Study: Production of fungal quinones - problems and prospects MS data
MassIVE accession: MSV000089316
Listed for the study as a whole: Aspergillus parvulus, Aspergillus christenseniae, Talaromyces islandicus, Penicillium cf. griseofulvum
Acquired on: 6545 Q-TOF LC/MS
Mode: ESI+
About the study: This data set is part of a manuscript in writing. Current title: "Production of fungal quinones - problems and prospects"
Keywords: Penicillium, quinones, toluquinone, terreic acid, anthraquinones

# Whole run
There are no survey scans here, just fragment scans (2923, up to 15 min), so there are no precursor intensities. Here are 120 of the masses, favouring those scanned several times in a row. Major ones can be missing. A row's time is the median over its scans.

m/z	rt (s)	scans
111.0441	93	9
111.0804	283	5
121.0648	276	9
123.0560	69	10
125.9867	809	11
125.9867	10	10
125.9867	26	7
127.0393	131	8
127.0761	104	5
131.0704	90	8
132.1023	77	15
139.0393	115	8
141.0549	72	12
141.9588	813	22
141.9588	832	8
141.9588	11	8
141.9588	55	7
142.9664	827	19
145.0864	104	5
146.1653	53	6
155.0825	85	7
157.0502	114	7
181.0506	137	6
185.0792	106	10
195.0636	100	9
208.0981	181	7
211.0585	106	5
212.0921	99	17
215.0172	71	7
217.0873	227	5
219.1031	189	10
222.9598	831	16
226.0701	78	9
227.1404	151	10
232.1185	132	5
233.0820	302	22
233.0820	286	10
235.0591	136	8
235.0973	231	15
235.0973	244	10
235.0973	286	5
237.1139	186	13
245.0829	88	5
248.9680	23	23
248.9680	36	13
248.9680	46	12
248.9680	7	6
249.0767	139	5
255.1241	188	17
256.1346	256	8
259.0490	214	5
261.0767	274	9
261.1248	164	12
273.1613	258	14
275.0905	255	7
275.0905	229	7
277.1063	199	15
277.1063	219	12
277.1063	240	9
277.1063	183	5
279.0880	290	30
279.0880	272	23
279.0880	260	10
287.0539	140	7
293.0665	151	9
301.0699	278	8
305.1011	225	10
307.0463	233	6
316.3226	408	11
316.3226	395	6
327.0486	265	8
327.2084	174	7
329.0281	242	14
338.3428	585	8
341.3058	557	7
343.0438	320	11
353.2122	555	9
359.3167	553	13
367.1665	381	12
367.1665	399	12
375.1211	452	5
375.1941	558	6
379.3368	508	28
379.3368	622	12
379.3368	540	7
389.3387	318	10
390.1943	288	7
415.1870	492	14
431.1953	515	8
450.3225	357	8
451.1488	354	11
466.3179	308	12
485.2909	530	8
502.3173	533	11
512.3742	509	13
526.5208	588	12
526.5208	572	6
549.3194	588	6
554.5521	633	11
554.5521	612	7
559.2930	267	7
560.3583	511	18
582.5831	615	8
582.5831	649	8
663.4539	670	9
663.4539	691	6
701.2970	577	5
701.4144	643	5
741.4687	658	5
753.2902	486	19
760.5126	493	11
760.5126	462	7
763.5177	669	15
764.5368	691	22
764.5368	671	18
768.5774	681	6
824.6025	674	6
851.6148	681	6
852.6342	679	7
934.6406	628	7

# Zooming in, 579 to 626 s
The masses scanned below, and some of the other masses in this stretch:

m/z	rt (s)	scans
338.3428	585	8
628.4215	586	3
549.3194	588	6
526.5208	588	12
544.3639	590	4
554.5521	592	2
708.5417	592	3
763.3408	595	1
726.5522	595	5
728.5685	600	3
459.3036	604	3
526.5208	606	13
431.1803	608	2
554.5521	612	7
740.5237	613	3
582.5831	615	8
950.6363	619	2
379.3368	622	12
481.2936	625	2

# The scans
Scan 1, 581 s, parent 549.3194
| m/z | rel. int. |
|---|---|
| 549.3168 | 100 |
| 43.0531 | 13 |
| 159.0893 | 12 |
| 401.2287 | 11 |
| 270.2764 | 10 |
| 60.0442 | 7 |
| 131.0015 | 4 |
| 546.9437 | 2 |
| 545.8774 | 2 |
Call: By mass alone: 60.0442 C2H6NO+, 43.0531 C3H7+.

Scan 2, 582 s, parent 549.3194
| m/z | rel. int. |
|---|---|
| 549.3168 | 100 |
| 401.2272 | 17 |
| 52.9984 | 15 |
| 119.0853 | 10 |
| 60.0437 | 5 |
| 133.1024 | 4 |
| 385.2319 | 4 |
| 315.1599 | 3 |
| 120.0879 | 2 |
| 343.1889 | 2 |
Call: By mass alone: 119.0853 C9H11+, 60.0437 C2H6NO+.

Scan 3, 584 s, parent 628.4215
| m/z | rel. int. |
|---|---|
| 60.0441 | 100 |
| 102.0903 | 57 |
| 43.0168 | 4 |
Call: By mass alone: 60.0441 C2H6NO+. Candidate ion formulas, none certain: C37H58NO7+ 0.22.

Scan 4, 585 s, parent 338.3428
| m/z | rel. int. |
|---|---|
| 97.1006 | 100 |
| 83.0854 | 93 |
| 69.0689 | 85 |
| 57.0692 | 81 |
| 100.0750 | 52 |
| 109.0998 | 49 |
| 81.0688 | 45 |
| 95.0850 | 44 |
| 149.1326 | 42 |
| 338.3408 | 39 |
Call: Likely formula C22H43NO ([M+H]+, ion C22H44NO+). Likely class: Fatty Acyls.

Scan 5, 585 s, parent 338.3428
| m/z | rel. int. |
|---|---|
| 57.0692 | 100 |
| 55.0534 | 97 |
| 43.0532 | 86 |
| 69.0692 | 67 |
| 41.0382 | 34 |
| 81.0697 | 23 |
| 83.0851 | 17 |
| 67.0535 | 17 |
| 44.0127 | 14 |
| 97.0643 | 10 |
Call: Fragment formulas: 57.0692 C4H9+, 55.0534 C4H7+. Likely formula C22H43NO ([M+H]+, ion C22H44NO+). Likely class: Fatty Acyls.

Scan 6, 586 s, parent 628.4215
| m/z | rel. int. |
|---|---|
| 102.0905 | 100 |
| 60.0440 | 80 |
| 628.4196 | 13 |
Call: By mass alone: 60.0440 C2H6NO+. Candidate ion formulas, none certain: C37H58NO7+ 0.34.

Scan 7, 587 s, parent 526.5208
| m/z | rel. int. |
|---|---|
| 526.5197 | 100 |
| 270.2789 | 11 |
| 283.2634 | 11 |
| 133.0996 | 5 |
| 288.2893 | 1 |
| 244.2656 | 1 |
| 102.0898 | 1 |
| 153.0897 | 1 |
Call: The ion is C33H68NO3+. This scan alone may not settle the call.
Ranked candidates for C33H67NO3 [M+H]+:
  N-(1,4-dihydroxyheptadecan-3-yl)hexadecanamide, CCCCCCCCCCCCCCCC(=O)NC(CCO)C(O)CCCCCCCCCCCCC: 0.05
  N-(2,3-dihydroxypropyl)-N-tetradecylhexadecanamide, CCCCCCCCCCCCCCCC(=O)N(CCCCCCCCCCCCCC)CC(O)CO: 0.04
  6-[heptyl(2-hydroxybutyl)amino]hexyl 2-hexyldecanoate, CCCCCCCCC(CCCCCC)C(=O)OCCCCCCN(CCCCCCC)CC(O)CC: 0.04
  not listed: 0.87

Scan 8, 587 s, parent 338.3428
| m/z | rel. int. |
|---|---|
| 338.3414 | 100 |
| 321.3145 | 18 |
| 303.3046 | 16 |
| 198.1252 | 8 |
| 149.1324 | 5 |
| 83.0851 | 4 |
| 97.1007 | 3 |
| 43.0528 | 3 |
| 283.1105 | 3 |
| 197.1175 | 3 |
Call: Losses from the precursor: NH3 to 321.3145, H2O + NH3 to 303.3046. Tentatively the lipid FA 22:1 amide (C22H43NO, [M+H]+).

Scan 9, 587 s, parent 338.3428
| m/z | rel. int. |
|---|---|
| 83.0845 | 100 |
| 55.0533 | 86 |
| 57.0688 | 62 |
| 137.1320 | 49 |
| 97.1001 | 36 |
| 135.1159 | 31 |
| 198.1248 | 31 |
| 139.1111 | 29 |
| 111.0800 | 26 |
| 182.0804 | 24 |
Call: Tentatively the lipid FA 22:1 amide (C22H43NO, [M+H]+).

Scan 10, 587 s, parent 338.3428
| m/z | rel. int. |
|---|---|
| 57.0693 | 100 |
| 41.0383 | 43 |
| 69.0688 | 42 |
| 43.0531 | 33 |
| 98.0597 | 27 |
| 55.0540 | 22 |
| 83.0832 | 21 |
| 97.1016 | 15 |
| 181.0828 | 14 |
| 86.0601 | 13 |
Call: Likely formula C22H43NO ([M+H]+, ion C22H44NO+).

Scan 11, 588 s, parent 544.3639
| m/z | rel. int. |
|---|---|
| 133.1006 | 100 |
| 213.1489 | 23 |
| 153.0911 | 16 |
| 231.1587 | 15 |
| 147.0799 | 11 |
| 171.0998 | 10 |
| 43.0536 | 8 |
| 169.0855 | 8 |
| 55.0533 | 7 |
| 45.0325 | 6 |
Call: Best ion formula, uncertain: C32H50NO6+.

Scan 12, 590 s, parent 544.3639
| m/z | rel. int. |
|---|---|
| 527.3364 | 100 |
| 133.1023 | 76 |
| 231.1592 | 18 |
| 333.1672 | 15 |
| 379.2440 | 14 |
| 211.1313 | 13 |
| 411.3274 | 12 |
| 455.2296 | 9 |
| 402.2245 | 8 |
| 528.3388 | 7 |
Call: Best ion formula, uncertain: C32H50NO6+. This scan alone may not settle the call.

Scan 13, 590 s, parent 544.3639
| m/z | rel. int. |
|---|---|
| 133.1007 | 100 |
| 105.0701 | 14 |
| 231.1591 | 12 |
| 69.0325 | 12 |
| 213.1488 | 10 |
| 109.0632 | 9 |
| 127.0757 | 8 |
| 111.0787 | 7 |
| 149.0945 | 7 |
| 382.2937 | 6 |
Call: Best ion formula, uncertain: C32H50NO6+. This scan alone may not settle the call.

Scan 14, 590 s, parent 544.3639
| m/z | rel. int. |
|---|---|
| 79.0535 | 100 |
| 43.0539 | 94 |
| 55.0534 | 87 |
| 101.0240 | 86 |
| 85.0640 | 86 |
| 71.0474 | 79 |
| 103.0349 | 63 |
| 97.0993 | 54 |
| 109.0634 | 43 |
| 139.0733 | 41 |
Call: Best ion formula, uncertain: C32H50NO6+. This scan alone may not settle the call.

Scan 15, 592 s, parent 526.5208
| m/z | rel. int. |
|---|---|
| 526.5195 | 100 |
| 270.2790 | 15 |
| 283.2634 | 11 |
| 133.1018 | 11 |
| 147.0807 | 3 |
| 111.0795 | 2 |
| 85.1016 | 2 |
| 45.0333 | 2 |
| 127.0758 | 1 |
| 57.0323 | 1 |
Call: Fragments: 283.2634 C18H35O2+, 270.2790 C17H36NO+, 111.0795 C7H11O+. Best ion formula, uncertain: C33H68NO3+.
Ranked candidates for C33H67NO3 [M+H]+:
  CCCCCCCCCCCCCCCC(=O)OCCN(CCO)CCCCCCCCCCCCC (in silico): 0.13
  not listed: 0.87

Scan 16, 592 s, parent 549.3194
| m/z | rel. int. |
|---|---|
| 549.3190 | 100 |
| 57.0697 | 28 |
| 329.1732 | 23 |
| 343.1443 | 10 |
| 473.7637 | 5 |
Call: Best ion formula, uncertain: C32H46NaO6+. This ion alone may not settle the call.

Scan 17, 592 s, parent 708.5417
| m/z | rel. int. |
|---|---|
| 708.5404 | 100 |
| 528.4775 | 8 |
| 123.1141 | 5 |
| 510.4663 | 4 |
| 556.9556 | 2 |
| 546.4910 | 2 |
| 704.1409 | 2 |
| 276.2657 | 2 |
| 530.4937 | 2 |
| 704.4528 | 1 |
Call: Likely the lipid HexCer 35:4;O2 (C41H73NO8, [M+H]+).

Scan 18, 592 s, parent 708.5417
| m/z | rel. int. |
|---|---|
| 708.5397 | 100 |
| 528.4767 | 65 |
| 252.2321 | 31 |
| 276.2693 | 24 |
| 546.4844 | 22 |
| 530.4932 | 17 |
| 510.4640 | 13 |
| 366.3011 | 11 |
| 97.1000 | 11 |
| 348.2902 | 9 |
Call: Losses from the precursor: C6H10O5 to 546.4844, C6H12O6 to 528.4767. Tentatively the lipid HexCer 35:4;O2 (C41H73NO8, [M+H]+).

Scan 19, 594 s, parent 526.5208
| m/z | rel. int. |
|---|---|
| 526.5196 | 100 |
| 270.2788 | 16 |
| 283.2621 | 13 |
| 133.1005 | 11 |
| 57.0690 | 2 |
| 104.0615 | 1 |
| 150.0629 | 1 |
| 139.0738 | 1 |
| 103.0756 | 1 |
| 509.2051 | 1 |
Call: Fragment formulas: 283.2621 C18H35O2+, 270.2788 C17H36NO+, 139.0738 C8H11O2+, 133.1005 C10H13+, 103.0756 C5H11O2+, 57.0690 C4H9+. Best ion formula, uncertain: C33H68NO3+.
Ranked candidates for C33H67NO3 [M+H]+:
  CCCCCCCCCCCCCCCC(=O)OCCN(CCO)CCCCCCCCCCCCC (in silico): 0.13
  not listed: 0.87

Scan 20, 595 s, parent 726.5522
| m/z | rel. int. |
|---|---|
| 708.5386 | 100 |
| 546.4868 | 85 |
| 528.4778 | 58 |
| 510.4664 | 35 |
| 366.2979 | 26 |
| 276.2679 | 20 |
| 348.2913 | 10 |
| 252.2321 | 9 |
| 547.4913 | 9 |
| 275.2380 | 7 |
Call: Losses from the precursor: H2O to 708.5386, C6H12O6 to 546.4868. Peaks explained: 708.5386 C41H74NO8+, 546.4868 C35H64NO3+. Likely the lipid HexCer 35:3;O3 (C41H75NO9, [M+H]+).

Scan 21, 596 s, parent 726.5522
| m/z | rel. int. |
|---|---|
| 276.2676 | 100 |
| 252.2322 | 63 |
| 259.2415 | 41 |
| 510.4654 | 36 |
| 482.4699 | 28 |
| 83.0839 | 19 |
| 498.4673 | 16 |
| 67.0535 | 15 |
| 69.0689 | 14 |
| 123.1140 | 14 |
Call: Likely formula C41H75NO9 ([M+H]+, ion C41H76NO9+).

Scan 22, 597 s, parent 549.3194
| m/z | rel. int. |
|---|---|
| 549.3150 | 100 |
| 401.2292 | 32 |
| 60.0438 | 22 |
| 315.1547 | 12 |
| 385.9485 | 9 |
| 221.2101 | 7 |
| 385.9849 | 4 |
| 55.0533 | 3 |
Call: By mass alone: 60.0438 C2H6NO+, 55.0533 C4H7+. Candidate ion formulas, none certain: C29H45N2O8+ 0.10.

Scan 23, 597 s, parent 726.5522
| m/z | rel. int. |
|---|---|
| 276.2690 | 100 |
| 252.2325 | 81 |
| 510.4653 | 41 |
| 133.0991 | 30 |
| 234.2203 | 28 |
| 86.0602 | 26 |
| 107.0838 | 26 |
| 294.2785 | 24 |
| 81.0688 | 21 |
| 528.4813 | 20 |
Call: Best ion formula, uncertain: C41H76NO9+.

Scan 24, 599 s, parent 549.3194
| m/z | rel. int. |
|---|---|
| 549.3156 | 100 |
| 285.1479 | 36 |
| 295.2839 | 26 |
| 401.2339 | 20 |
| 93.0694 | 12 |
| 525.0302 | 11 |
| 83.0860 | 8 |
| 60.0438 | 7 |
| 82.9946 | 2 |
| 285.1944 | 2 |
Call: By mass alone: 93.0694 C7H9+, 83.0860 C6H11+, 60.0438 C2H6NO+.

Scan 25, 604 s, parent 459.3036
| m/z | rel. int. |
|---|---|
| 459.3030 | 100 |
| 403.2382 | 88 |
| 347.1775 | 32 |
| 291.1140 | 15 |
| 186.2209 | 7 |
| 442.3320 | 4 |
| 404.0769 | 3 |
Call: Losses from the precursor: C4H8 to 403.2382. Best ion formula, uncertain: C28H44O3P+. Likely class: Benzene and substituted derivatives.
Ranked candidates for C28H43O3P [M+H]+:
  bis(2,4-ditert-butylphenyl) hydrogen phosphite, CC(C)(C)c1ccc(OP(O)Oc2ccc(C(C)(C)C)cc2C(C)(C)C)c(C(C)(C)C)c1: 0.45
  not listed: 0.55

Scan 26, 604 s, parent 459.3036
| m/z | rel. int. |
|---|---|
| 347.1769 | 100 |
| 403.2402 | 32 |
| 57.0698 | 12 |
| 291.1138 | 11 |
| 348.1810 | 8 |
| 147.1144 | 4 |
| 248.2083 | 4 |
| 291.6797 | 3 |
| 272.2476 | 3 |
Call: Best ion formula, uncertain: C28H44O3P+. Likely class: Benzene and substituted derivatives.
Ranked candidates for C28H43O3P [M+H]+:
  bis(2,4-ditert-butylphenyl) hydrogen phosphite, CC(C)(C)c1ccc(OP(O)Oc2ccc(C(C)(C)C)cc2C(C)(C)C)c(C(C)(C)C)c1: 0.45
  not listed: 0.55

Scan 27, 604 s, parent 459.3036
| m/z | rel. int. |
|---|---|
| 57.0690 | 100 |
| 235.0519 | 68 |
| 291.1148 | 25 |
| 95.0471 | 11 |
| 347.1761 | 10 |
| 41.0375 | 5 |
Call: Fragment formulas: 291.1148 C16H20O3P+, 57.0690 C4H9+. Likely formula C28H43O3P ([M+H]+, ion C28H44O3P+). Likely class: Benzene and substituted derivatives.
Ranked candidates for C28H43O3P [M+H]+:
  bis(2,4-ditert-butylphenyl) hydrogen phosphite, CC(C)(C)c1ccc(OP(O)Oc2ccc(C(C)(C)C)cc2C(C)(C)C)c(C(C)(C)C)c1: 0.35
  bis(3,5-ditert-butylphenyl) hydrogen phosphite, CC(C)(C)c1cc(OP(O)Oc2cc(C(C)(C)C)cc(C(C)(C)C)c2)cc(C(C)(C)C)c1: 0.04
  CCCCOP(Oc1ccc(C(C)(C)C)cc1)Oc1ccc(C(C)(C)C)cc1C(C)(C)C (in silico): 0.03
  CC(C)(C)c1ccc(OP(=O)(O)c2ccc(C(C)(C)C)cc2C(C)(C)C)c(C(C)(C)C)c1 (in silico): 0.03
  not listed: 0.55

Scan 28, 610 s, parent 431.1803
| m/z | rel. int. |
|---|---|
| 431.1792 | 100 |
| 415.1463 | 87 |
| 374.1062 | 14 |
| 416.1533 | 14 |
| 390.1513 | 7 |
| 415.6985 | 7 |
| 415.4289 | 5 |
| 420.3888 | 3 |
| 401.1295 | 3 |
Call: Fragments: 415.1463 C25H23N2O2S+, 390.1513 C24H24NO2S+. Tentatively CC(C)(C)c1ccc2oc(-c3ccc(-c4nc5cc(C(C)(C)C)ccc5o4)s3)nc2c1 (C26H26N2O2S, [M+H]+). Likely class: Benzoxazoles.
Ranked candidates for C26H26N2O2S [M+H]+:
  CC(C)(C)c1ccc2oc(-c3ccc(-c4nc5cc(C(C)(C)C)ccc5o4)s3)nc2c1: 0.56
  CC1(C)CCN2CCC(C)(C)c3c2c1cc1cc(-c2nc4ccccc4s2)c(=O)oc31: 0.05
  not listed: 0.39

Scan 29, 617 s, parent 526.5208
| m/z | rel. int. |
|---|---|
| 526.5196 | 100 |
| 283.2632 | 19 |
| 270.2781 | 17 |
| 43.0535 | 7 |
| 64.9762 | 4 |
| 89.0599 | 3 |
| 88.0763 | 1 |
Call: Best ion formula, uncertain: C33H68NO3+.
Ranked candidates for C33H67NO3 [M+H]+:
  2-(2-methoxyethoxy)-N,N-di(tetradecyl)acetamide, CCCCCCCCCCCCCCN(CCCCCCCCCCCCCC)C(=O)COCCOC: 0.09
  N-(2-hydroxyethyl)-N-(2-hydroxypentadecyl)hexadecanamide, CCCCCCCCCCCCCCCC(=O)N(CCO)CC(O)CCCCCCCCCCCCC: 0.04
  not listed: 0.87

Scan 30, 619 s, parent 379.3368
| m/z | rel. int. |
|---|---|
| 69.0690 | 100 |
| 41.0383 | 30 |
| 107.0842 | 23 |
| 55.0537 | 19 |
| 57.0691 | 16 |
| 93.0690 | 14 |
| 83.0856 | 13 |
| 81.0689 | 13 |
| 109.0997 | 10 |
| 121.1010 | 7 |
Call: The ion is C28H43+. Likely class: Steroids and steroid derivatives. This scan alone may not settle the call.
Ranked candidates:
  Ergosterol, CC(C)C(C)C=CC(C)C1CCC2C3=CC=C4CC(O)CCC4(C)C3CCC21C as [M+H-H2O]+: 0.23
  CC(C)C(C)C=CC(C)C1CCC2C3C(O)C=C4CC(O)CCC4(C)C3CCC12C as [M+H-2H2O]+: 0.07
  CC1=C(C=CC2=CCCC3(C)C2CCC3C(C)C=CC(C)C(C)C)CC(O)CC1 as [M+H-H2O]+: 0.04
  ergosta-7,22-diene-3beta,6beta-diol, CC(C)C(C)C=CC(C)C1CCC2C3=CC(O)C4CC(O)CCC4(C)C3CCC21C as [M+H-2H2O]+: 0.03
  not listed: 0.63

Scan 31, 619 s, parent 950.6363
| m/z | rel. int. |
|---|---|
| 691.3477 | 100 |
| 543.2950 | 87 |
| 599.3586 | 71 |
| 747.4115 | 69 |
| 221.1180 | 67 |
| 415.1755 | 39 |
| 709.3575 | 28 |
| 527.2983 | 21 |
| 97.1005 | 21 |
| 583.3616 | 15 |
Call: By mass alone: 97.1005 C7H13+.

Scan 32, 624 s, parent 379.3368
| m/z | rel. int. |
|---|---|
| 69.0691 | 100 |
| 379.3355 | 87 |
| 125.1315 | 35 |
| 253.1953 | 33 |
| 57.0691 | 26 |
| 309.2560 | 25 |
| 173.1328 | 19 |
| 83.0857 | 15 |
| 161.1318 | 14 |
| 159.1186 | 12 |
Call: Tentatively Ergosterol, CC(C)C(C)C=CC(C)C1CCC2C3=CC=C4CC(O)CCC4(C)C3CCC21C (C28H44O, [M+H-H2O]+). Likely class: Steroids and steroid derivatives.
Ranked candidates for C28H44O [M+H-H2O]+:
  Ergosterol, CC(C)C(C)C=CC(C)C1CCC2C3=CC=C4CC(O)CCC4(C)C3CCC21C: 0.69
  not listed: 0.31

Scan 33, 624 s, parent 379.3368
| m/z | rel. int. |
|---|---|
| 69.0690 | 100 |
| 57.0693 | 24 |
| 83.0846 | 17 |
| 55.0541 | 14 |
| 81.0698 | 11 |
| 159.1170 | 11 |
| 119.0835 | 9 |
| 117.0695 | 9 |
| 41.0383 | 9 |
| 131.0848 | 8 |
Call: The ion is C28H43+. Likely class: Steroids and steroid derivatives. This scan alone may not settle the call.
Ranked candidates:
  Ergosterol, CC(C)C(C)C=CC(C)C1CCC2C3=CC=C4CC(O)CCC4(C)C3CCC21C as [M+H-H2O]+: 0.23
  CC(C)C(C)C=CC(C)C1CCC2C3C(O)C=C4CC(O)CCC4(C)C3CCC12C as [M+H-2H2O]+: 0.07
  CC1=C(C=CC2=CCCC3(C)C2CCC3C(C)C=CC(C)C(C)C)CC(O)CC1 as [M+H-H2O]+: 0.04
  ergosta-7,22-diene-3beta,6beta-diol, CC(C)C(C)C=CC(C)C1CCC2C3=CC(O)C4CC(O)CCC4(C)C3CCC21C as [M+H-2H2O]+: 0.03
  not listed: 0.63

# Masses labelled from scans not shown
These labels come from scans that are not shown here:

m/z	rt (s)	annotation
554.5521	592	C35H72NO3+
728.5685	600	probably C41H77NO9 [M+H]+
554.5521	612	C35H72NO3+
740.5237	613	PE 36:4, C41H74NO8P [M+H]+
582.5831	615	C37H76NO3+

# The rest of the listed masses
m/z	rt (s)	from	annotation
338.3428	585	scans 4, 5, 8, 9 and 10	tentatively FA 22:1 amide, C22H43NO [M+H]+, usually a lab contaminant
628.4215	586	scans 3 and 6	unassigned
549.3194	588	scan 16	tentatively C32H46NaO6+
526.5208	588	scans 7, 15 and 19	probably C33H68NO3+
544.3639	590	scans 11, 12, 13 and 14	tentatively C32H50NO6+
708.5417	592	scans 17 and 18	likely HexCer 35:4;O2, C41H73NO8 [M+H]+
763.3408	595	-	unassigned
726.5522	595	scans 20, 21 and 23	likely HexCer 35:3;O3, C41H75NO9 [M+H]+
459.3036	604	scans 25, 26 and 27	probably C28H43O3P [M+H]+
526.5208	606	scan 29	tentatively C33H68NO3+
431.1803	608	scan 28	tentatively CC(C)(C)c1ccc2oc(-c3ccc(-c4nc5cc(C(C)(C)C)ccc5o4)s3)nc2c1, C26H26N2O2S [M+H]+, usually a lab contaminant
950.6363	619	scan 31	unassigned
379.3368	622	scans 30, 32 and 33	tentatively Ergosterol, C28H44O [M+H-H2O]+
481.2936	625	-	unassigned